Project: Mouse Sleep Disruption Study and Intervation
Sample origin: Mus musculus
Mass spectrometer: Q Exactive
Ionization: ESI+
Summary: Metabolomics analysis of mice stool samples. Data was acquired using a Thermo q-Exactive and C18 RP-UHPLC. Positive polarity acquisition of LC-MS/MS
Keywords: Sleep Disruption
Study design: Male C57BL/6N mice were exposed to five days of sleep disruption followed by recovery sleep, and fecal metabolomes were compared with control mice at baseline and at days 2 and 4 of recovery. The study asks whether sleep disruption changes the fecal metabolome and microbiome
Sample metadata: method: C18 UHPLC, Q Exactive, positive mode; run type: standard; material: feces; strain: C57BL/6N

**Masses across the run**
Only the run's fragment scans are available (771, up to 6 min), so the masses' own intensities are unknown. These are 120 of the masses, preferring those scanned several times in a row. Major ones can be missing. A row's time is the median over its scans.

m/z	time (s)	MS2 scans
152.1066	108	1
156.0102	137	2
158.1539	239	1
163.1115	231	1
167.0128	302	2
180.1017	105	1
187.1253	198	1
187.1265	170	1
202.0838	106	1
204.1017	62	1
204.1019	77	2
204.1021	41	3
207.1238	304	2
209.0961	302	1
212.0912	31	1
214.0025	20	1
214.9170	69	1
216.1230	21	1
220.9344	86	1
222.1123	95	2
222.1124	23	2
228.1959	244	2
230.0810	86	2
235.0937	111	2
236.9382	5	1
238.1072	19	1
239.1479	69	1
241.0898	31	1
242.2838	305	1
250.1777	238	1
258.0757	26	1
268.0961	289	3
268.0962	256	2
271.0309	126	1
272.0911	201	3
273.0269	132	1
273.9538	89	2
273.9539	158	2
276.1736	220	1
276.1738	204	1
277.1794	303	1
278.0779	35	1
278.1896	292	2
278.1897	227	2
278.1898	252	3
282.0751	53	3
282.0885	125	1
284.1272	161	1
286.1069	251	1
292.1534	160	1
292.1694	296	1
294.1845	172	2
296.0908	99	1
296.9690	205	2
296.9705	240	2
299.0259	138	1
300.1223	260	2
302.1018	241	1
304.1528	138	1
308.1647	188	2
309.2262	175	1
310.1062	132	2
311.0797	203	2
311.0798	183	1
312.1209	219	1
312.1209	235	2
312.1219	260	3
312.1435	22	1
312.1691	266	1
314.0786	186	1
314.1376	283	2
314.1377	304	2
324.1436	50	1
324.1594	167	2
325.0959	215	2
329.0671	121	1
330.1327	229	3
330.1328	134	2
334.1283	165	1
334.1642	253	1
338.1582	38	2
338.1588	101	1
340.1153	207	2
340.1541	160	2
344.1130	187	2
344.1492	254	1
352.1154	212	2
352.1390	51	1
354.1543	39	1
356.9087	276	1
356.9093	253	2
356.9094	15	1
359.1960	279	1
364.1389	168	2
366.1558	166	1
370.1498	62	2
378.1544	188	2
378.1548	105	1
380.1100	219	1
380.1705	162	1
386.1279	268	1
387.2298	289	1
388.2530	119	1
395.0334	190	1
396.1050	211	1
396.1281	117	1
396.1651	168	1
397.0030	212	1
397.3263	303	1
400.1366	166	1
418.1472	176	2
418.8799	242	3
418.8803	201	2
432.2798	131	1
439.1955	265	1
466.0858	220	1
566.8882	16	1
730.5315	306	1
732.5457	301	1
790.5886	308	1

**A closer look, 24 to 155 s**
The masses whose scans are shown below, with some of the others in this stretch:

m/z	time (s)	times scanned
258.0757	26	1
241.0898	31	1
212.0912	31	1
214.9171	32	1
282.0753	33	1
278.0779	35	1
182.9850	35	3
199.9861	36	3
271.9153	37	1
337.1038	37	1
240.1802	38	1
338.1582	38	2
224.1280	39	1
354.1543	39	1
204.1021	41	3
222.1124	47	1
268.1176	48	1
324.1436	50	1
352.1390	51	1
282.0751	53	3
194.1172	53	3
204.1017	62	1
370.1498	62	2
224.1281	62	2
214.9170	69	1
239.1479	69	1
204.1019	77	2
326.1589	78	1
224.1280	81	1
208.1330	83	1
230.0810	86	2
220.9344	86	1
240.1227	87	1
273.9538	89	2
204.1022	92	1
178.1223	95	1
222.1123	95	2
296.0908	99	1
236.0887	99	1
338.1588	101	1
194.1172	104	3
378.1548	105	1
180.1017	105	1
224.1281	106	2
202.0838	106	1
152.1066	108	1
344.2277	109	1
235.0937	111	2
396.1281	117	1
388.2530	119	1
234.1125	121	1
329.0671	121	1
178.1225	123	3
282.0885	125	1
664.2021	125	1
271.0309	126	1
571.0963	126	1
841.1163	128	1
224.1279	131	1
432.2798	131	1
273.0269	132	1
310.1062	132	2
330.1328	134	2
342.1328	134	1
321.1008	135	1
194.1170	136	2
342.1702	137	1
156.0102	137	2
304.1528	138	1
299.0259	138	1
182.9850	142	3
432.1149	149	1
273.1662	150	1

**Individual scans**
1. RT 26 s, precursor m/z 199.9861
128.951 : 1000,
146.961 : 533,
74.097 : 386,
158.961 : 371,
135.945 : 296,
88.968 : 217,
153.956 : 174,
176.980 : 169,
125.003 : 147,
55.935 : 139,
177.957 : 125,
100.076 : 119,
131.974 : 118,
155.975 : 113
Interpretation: Likely inorganic or metal-containing ion. Estimated probability 0.80.

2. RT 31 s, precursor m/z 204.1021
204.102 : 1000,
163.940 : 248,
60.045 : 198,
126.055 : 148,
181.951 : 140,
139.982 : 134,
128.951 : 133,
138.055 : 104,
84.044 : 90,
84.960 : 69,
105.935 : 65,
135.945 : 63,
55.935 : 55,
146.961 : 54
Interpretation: Likely inorganic or metal-containing ion. A better scan would help confirm this. Estimated probability 0.78.

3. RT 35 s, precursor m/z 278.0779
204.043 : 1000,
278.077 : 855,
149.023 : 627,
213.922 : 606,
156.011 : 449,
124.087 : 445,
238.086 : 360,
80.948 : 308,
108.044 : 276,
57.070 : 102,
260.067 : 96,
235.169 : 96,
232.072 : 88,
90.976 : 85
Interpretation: No confident match or formula.

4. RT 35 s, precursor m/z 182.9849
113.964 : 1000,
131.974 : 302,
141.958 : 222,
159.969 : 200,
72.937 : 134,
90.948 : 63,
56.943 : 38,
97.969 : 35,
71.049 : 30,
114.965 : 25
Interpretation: Likely inorganic or metal-containing ion. Estimated probability 0.80.

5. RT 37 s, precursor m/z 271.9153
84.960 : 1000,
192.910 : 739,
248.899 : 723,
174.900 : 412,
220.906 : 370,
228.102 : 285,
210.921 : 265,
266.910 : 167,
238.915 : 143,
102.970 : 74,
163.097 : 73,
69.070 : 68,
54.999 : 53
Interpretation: Likely inorganic or metal-containing ion. Estimated probability 0.80.

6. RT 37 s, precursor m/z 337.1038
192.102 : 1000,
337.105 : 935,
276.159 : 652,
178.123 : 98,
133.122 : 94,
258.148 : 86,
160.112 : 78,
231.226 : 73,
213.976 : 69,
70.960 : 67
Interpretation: The ion is C18H18NaO5+. This ion alone may not settle the call.

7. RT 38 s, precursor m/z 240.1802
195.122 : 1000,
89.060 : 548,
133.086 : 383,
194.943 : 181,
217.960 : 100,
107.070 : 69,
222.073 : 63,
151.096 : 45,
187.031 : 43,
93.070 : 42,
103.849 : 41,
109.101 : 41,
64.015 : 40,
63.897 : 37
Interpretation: Likely formula C10H22O5 ([M+NH4]+, ion C10H26NO5+). Estimated probability 0.74. Class: Organooxygen compounds.
Ranked candidates for C10H22O5 [M+NH4]+:
- 3,6,9,12-Tetraoxatetradecan-1-ol, CCOCCOCCOCCOCCO, p=48%
- other, p=52%
Peaks:
- 195.122 C8H19O5+
- 151.096 C6H15O4+
- 109.101 C8H13+
- 107.070 C4H11O3+
- 93.070 C7H9+
- 89.060 C4H9O2+

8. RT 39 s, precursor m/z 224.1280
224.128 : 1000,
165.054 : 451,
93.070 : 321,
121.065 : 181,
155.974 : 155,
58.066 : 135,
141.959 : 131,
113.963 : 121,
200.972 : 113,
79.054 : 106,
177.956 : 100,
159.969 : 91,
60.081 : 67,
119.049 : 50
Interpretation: The ion is C12H18NO3+. Estimated probability 1.00.
Peaks:
- 224.128 C12H18NO3+ (precursor)
- 165.054 C9H9O3+
- 121.065 C8H9O+
- 119.049 C8H7O+
- 93.070 C7H9+
- 79.054 C6H7+
- 60.081 C3H10N+
- 58.066 C3H8N+

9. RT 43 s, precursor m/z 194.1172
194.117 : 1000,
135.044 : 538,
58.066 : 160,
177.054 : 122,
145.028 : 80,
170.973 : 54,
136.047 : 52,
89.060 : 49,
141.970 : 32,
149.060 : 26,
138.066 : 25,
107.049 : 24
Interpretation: The ion is C11H16NO2+. Estimated probability 1.00.
Ranked candidates for C11H16NO2 [M]+:
- (4-carboxyphenyl)methyl-trimethylazanium, C[N+](C)(C)Cc1ccc(C(=O)O)cc1, p=15%
- other, p=85%
Peaks:
- 194.117 C11H16NO2+ (precursor)
- 149.060 C9H9O2+
- 135.044 C8H7O2+
- 107.049 C7H7O+
- 58.066 C3H8N+

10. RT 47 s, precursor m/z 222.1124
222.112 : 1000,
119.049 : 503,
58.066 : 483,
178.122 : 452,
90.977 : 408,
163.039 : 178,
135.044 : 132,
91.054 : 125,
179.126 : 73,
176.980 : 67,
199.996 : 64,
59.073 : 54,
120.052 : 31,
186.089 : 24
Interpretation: The ion is C12H16NO3+. Estimated probability 1.00.
Ranked candidates for C12H16NO3 [M]+:
- C[N+](C)(C)CC(=O)c1ccc(C(=O)O)cc1 (in silico), p=9%
- C[N+](C)(C)C(C(=O)O)C(=O)c1ccccc1 (in silico), p=7%
- other, p=84%
Peaks:
- 222.112 C12H16NO3+ (precursor)
- 178.122 C11H16NO+
- 163.039 C9H7O3+
- 135.044 C8H7O2+
- 119.049 C8H7O+
- 91.054 C7H7+
- 58.066 C3H8N+

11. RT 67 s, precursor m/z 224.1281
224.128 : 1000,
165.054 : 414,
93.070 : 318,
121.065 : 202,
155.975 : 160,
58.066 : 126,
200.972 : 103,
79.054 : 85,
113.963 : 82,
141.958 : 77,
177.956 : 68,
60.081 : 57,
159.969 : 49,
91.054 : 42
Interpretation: The ion is C12H18NO3+. Estimated probability 1.00.
Peaks:
- 224.128 C12H18NO3+ (precursor)
- 165.054 C9H9O3+
- 121.065 C8H9O+
- 93.070 C7H9+
- 91.054 C7H7+
- 79.054 C6H7+
- 60.081 C3H10N+
- 58.066 C3H8N+

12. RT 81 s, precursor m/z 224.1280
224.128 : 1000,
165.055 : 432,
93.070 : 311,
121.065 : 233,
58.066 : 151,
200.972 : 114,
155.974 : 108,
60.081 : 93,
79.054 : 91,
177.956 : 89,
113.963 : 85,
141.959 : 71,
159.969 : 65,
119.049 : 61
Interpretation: The ion is C12H18NO3+. Estimated probability 1.00.
Peaks:
- 224.128 C12H18NO3+ (precursor)
- 165.055 C9H9O3+
- 121.065 C8H9O+
- 119.049 C8H7O+
- 93.070 C7H9+
- 79.054 C6H7+
- 60.081 C3H10N+
- 58.066 C3H8N+

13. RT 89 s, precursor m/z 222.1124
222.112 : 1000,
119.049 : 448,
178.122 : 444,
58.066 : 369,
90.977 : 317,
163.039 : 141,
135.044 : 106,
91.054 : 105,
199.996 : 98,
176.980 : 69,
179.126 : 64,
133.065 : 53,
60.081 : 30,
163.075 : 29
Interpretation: The ion is C12H16NO3+. Estimated probability 1.00.
Ranked candidates for C12H16NO3 [M]+:
- C[N+](C)(C)CC(=O)c1ccc(C(=O)O)cc1 (in silico), p=9%
- C[N+](C)(C)C(C(=O)O)C(=O)c1ccccc1 (in silico), p=7%
- other, p=84%
Peaks:
- 222.112 C12H16NO3+ (precursor)
- 178.122 C11H16NO+
- 163.075 C10H11O2+
- 163.039 C9H7O3+
- 135.044 C8H7O2+
- 133.065 C9H9O+
- 119.049 C8H7O+
- 91.054 C7H7+
- 60.081 C3H10N+
- 58.066 C3H8N+

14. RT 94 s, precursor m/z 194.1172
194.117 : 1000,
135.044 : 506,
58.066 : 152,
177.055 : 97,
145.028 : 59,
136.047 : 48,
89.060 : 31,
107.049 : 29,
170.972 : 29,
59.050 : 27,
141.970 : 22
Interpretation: The ion is C11H16NO2+. Estimated probability 1.00.
Ranked candidates for C11H16NO2 [M]+:
- (4-carboxyphenyl)methyl-trimethylazanium, C[N+](C)(C)Cc1ccc(C(=O)O)cc1, p=15%
- other, p=85%
Peaks:
- 194.117 C11H16NO2+ (precursor)
- 135.044 C8H7O2+
- 107.049 C7H7O+
- 59.050 C3H7O+
- 58.066 C3H8N+

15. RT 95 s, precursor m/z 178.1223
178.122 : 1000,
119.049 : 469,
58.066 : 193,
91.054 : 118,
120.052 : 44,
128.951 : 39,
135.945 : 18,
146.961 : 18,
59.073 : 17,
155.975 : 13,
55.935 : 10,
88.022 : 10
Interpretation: The ion is C11H16NO+. Estimated probability 1.00. Class: Benzene and substituted derivatives.
Ranked candidates for C11H16NO [M]+:
- (3-formylphenyl)methyl-trimethylazanium, C[N+](C)(C)Cc1cccc(C=O)c1, p=34%
- (2-formylphenyl)methyl-trimethylazanium, C[N+](C)(C)Cc1ccccc1C=O, p=27%
- trimethyl(phenacyl)azanium, C[N+](C)(C)CC(=O)c1ccccc1, p=16%
- (4-formylphenyl)methyl-trimethylazanium, C[N+](C)(C)Cc1ccc(C=O)cc1, p=4%
- other, p=19%
Peaks:
- 178.122 C11H16NO+ (precursor)
- 119.049 C8H7O+
- 91.054 C7H7+
- 58.066 C3H8N+

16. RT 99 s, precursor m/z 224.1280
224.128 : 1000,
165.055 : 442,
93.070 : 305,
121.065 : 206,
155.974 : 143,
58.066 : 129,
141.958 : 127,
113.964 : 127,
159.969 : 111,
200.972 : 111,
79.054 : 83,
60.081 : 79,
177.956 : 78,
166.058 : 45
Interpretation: The ion is C12H18NO3+. Estimated probability 1.00.
Peaks:
- 224.128 C12H18NO3+ (precursor)
- 165.055 C9H9O3+
- 121.065 C8H9O+
- 93.070 C7H9+
- 79.054 C6H7+
- 60.081 C3H10N+
- 58.066 C3H8N+

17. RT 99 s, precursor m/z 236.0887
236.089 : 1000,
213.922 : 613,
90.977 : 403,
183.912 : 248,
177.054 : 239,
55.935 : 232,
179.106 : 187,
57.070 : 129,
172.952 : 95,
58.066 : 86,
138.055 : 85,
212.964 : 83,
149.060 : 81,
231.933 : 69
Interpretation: The ion is C10H15NNaO4+. This ion alone may not settle the call.

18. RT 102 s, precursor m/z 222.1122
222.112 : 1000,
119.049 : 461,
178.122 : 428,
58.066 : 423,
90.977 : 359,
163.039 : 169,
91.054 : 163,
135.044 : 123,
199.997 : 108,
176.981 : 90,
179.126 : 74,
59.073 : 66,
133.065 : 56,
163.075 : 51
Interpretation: The ion is C12H16NO3+. Estimated probability 1.00.
Ranked candidates for C12H16NO3 [M]+:
- C[N+](C)(C)CC(=O)c1ccc(C(=O)O)cc1 (in silico), p=9%
- C[N+](C)(C)C(C(=O)O)C(=O)c1ccccc1 (in silico), p=7%
- other, p=84%
Peaks:
- 222.112 C12H16NO3+ (precursor)
- 178.122 C11H16NO+
- 163.075 C10H11O2+
- 163.039 C9H7O3+
- 135.044 C8H7O2+
- 133.065 C9H9O+
- 119.049 C8H7O+
- 91.054 C7H7+
- 58.066 C3H8N+

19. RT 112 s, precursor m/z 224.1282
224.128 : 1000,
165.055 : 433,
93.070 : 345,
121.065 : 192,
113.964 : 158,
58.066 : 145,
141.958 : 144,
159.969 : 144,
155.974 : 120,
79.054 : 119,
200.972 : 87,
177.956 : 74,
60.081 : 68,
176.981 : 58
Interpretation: The ion is C12H18NO3+. Estimated probability 1.00.
Peaks:
- 224.128 C12H18NO3+ (precursor)
- 165.055 C9H9O3+
- 121.065 C8H9O+
- 93.070 C7H9+
- 79.054 C6H7+
- 60.081 C3H10N+
- 58.066 C3H8N+

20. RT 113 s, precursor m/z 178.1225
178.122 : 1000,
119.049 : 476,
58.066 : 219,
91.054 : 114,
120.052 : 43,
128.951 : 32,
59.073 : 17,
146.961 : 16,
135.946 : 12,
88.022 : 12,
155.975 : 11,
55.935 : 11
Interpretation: The ion is C11H16NO+. Estimated probability 1.00. Class: Benzene and substituted derivatives.
Ranked candidates for C11H16NO [M]+:
- (3-formylphenyl)methyl-trimethylazanium, C[N+](C)(C)Cc1cccc(C=O)c1, p=34%
- (2-formylphenyl)methyl-trimethylazanium, C[N+](C)(C)Cc1ccccc1C=O, p=27%
- trimethyl(phenacyl)azanium, C[N+](C)(C)CC(=O)c1ccccc1, p=16%
- (4-formylphenyl)methyl-trimethylazanium, C[N+](C)(C)Cc1ccc(C=O)cc1, p=4%
- other, p=19%
Peaks:
- 178.122 C11H16NO+ (precursor)
- 119.049 C8H7O+
- 91.054 C7H7+
- 58.066 C3H8N+

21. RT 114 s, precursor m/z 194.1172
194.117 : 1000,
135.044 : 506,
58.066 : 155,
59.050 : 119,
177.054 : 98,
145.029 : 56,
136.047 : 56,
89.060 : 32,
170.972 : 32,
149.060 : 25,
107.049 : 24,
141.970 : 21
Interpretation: The ion is C11H16NO2+. Estimated probability 1.00.
Ranked candidates for C11H16NO2 [M]+:
- (4-carboxyphenyl)methyl-trimethylazanium, C[N+](C)(C)Cc1ccc(C(=O)O)cc1, p=15%
- other, p=85%
Peaks:
- 194.117 C11H16NO2+ (precursor)
- 149.060 C9H9O2+
- 135.044 C8H7O2+
- 107.049 C7H7O+
- 59.050 C3H7O+
- 58.066 C3H8N+

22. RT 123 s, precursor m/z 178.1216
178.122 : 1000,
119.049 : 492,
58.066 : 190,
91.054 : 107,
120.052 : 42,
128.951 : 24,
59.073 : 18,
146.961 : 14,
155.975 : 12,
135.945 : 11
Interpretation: The ion is C11H16NO+. Estimated probability 1.00. Class: Benzene and substituted derivatives.
Ranked candidates for C11H16NO [M]+:
- (3-formylphenyl)methyl-trimethylazanium, C[N+](C)(C)Cc1cccc(C=O)c1, p=34%
- (2-formylphenyl)methyl-trimethylazanium, C[N+](C)(C)Cc1ccccc1C=O, p=27%
- trimethyl(phenacyl)azanium, C[N+](C)(C)CC(=O)c1ccccc1, p=16%
- (4-formylphenyl)methyl-trimethylazanium, C[N+](C)(C)Cc1ccc(C=O)cc1, p=4%
- other, p=19%
Peaks:
- 178.122 C11H16NO+ (precursor)
- 119.049 C8H7O+
- 91.054 C7H7+
- 58.066 C3H8N+

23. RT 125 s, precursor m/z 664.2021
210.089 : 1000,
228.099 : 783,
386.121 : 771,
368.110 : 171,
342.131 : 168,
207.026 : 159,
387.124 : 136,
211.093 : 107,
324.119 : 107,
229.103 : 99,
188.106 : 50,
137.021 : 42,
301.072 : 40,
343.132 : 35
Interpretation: Formula candidates: C32H35NNaO13+, score 0.09.

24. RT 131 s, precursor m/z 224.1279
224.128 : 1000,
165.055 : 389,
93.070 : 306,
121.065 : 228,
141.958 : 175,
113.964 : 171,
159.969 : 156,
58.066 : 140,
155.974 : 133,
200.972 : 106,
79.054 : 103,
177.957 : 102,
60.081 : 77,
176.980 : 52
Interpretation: The ion is C12H18NO3+. Estimated probability 1.00.
Peaks:
- 224.128 C12H18NO3+ (precursor)
- 165.055 C9H9O3+
- 121.065 C8H9O+
- 93.070 C7H9+
- 79.054 C6H7+
- 60.081 C3H10N+
- 58.066 C3H8N+

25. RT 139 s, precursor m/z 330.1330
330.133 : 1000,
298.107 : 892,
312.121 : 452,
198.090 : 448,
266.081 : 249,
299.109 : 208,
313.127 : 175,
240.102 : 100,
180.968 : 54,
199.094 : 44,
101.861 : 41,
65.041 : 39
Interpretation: Likely formula C18H19NO5 ([M+H]+, ion C18H20NO5+). Estimated probability 0.76.
Peaks:
- 330.133 C18H20NO5+ (precursor)
- 312.121 C18H18NO4+
- 298.107 C17H16NO4+
- 266.081 C16H12NO3+
- 240.102 C15H14NO2+
- 198.090 C13H12NO+

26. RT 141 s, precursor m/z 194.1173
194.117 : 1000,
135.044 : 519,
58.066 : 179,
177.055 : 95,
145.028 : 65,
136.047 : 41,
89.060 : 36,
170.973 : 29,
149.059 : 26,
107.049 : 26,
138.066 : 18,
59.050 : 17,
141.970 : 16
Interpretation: The ion is C11H16NO2+. Estimated probability 1.00.
Ranked candidates for C11H16NO2 [M]+:
- (4-carboxyphenyl)methyl-trimethylazanium, C[N+](C)(C)Cc1ccc(C(=O)O)cc1, p=15%
- other, p=85%
Peaks:
- 194.117 C11H16NO2+ (precursor)
- 149.059 C9H9O2+
- 135.044 C8H7O2+
- 107.049 C7H7O+
- 58.066 C3H8N+

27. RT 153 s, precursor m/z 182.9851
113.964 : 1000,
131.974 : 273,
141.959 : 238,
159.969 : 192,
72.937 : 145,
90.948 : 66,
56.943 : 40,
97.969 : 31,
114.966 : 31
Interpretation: Likely inorganic or metal-containing ion. Estimated probability 0.80.

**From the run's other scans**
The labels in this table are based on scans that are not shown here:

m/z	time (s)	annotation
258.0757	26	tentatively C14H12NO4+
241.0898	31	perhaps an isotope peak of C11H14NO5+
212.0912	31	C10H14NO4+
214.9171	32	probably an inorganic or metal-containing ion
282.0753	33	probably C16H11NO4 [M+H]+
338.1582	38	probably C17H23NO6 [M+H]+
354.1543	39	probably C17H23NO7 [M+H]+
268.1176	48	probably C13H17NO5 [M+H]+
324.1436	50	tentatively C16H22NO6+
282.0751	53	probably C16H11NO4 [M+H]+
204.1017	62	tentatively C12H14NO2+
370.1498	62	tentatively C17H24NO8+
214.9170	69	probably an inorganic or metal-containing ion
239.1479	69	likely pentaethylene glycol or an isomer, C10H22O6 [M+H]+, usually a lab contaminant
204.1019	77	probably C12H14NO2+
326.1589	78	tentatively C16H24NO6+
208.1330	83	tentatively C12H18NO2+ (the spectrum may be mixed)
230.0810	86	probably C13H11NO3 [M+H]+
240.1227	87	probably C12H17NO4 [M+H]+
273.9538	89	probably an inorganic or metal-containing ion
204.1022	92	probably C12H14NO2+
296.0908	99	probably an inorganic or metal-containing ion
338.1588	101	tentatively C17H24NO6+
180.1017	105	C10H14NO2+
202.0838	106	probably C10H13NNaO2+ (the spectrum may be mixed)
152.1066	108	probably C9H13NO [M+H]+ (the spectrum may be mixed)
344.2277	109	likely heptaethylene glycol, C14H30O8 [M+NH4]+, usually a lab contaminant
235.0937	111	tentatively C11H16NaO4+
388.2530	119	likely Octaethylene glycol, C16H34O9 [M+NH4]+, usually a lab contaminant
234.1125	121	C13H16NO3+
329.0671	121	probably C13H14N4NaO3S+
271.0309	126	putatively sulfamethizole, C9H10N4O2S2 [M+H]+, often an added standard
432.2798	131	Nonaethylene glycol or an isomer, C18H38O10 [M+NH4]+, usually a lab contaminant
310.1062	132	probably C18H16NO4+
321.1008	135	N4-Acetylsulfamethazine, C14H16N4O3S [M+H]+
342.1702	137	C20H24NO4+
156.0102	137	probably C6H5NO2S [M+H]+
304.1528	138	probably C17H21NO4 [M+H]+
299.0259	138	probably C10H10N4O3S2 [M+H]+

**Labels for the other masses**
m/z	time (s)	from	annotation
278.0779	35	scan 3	unlabelled
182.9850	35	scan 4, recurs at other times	probably an inorganic or metal-containing ion (perhaps background, or a peak's tail)
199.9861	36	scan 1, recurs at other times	probably an inorganic or metal-containing ion (perhaps background, or a peak's tail)
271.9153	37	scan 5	probably an inorganic or metal-containing ion
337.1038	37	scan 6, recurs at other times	probably C18H18NaO5+ (perhaps background, or a peak's tail)
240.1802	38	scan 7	probably C10H22O5 [M+NH4]+
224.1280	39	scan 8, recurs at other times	C12H18NO3+ (perhaps background, or a peak's tail)
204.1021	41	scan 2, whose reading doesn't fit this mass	unlabelled
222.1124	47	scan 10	C12H16NO3+
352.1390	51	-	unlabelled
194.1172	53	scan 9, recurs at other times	C11H16NO2+ (perhaps background, or a peak's tail)
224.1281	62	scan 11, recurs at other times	C12H18NO3+ (perhaps background, or a peak's tail)
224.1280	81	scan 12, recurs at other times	C12H18NO3+ (perhaps background, or a peak's tail)
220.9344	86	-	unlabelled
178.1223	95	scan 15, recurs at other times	C11H16NO+ (perhaps background, or a peak's tail)
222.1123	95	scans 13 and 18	C12H16NO3+
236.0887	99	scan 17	probably C10H15NNaO4+
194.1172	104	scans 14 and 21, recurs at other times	C11H16NO2+ (perhaps background, or a peak's tail)
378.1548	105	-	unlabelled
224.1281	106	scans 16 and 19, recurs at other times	C12H18NO3+ (perhaps background, or a peak's tail)
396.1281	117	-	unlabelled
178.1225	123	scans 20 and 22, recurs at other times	C11H16NO+ (perhaps background, or a peak's tail)
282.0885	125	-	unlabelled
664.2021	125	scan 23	unlabelled
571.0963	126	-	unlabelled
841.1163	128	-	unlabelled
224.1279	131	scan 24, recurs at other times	C12H18NO3+ (perhaps background, or a peak's tail)
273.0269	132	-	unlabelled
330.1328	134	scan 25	probably C18H19NO5 [M+H]+
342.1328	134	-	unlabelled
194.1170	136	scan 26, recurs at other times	C11H16NO2+ (perhaps background, or a peak's tail)
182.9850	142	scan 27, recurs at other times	probably an inorganic or metal-containing ion (perhaps background, or a peak's tail)
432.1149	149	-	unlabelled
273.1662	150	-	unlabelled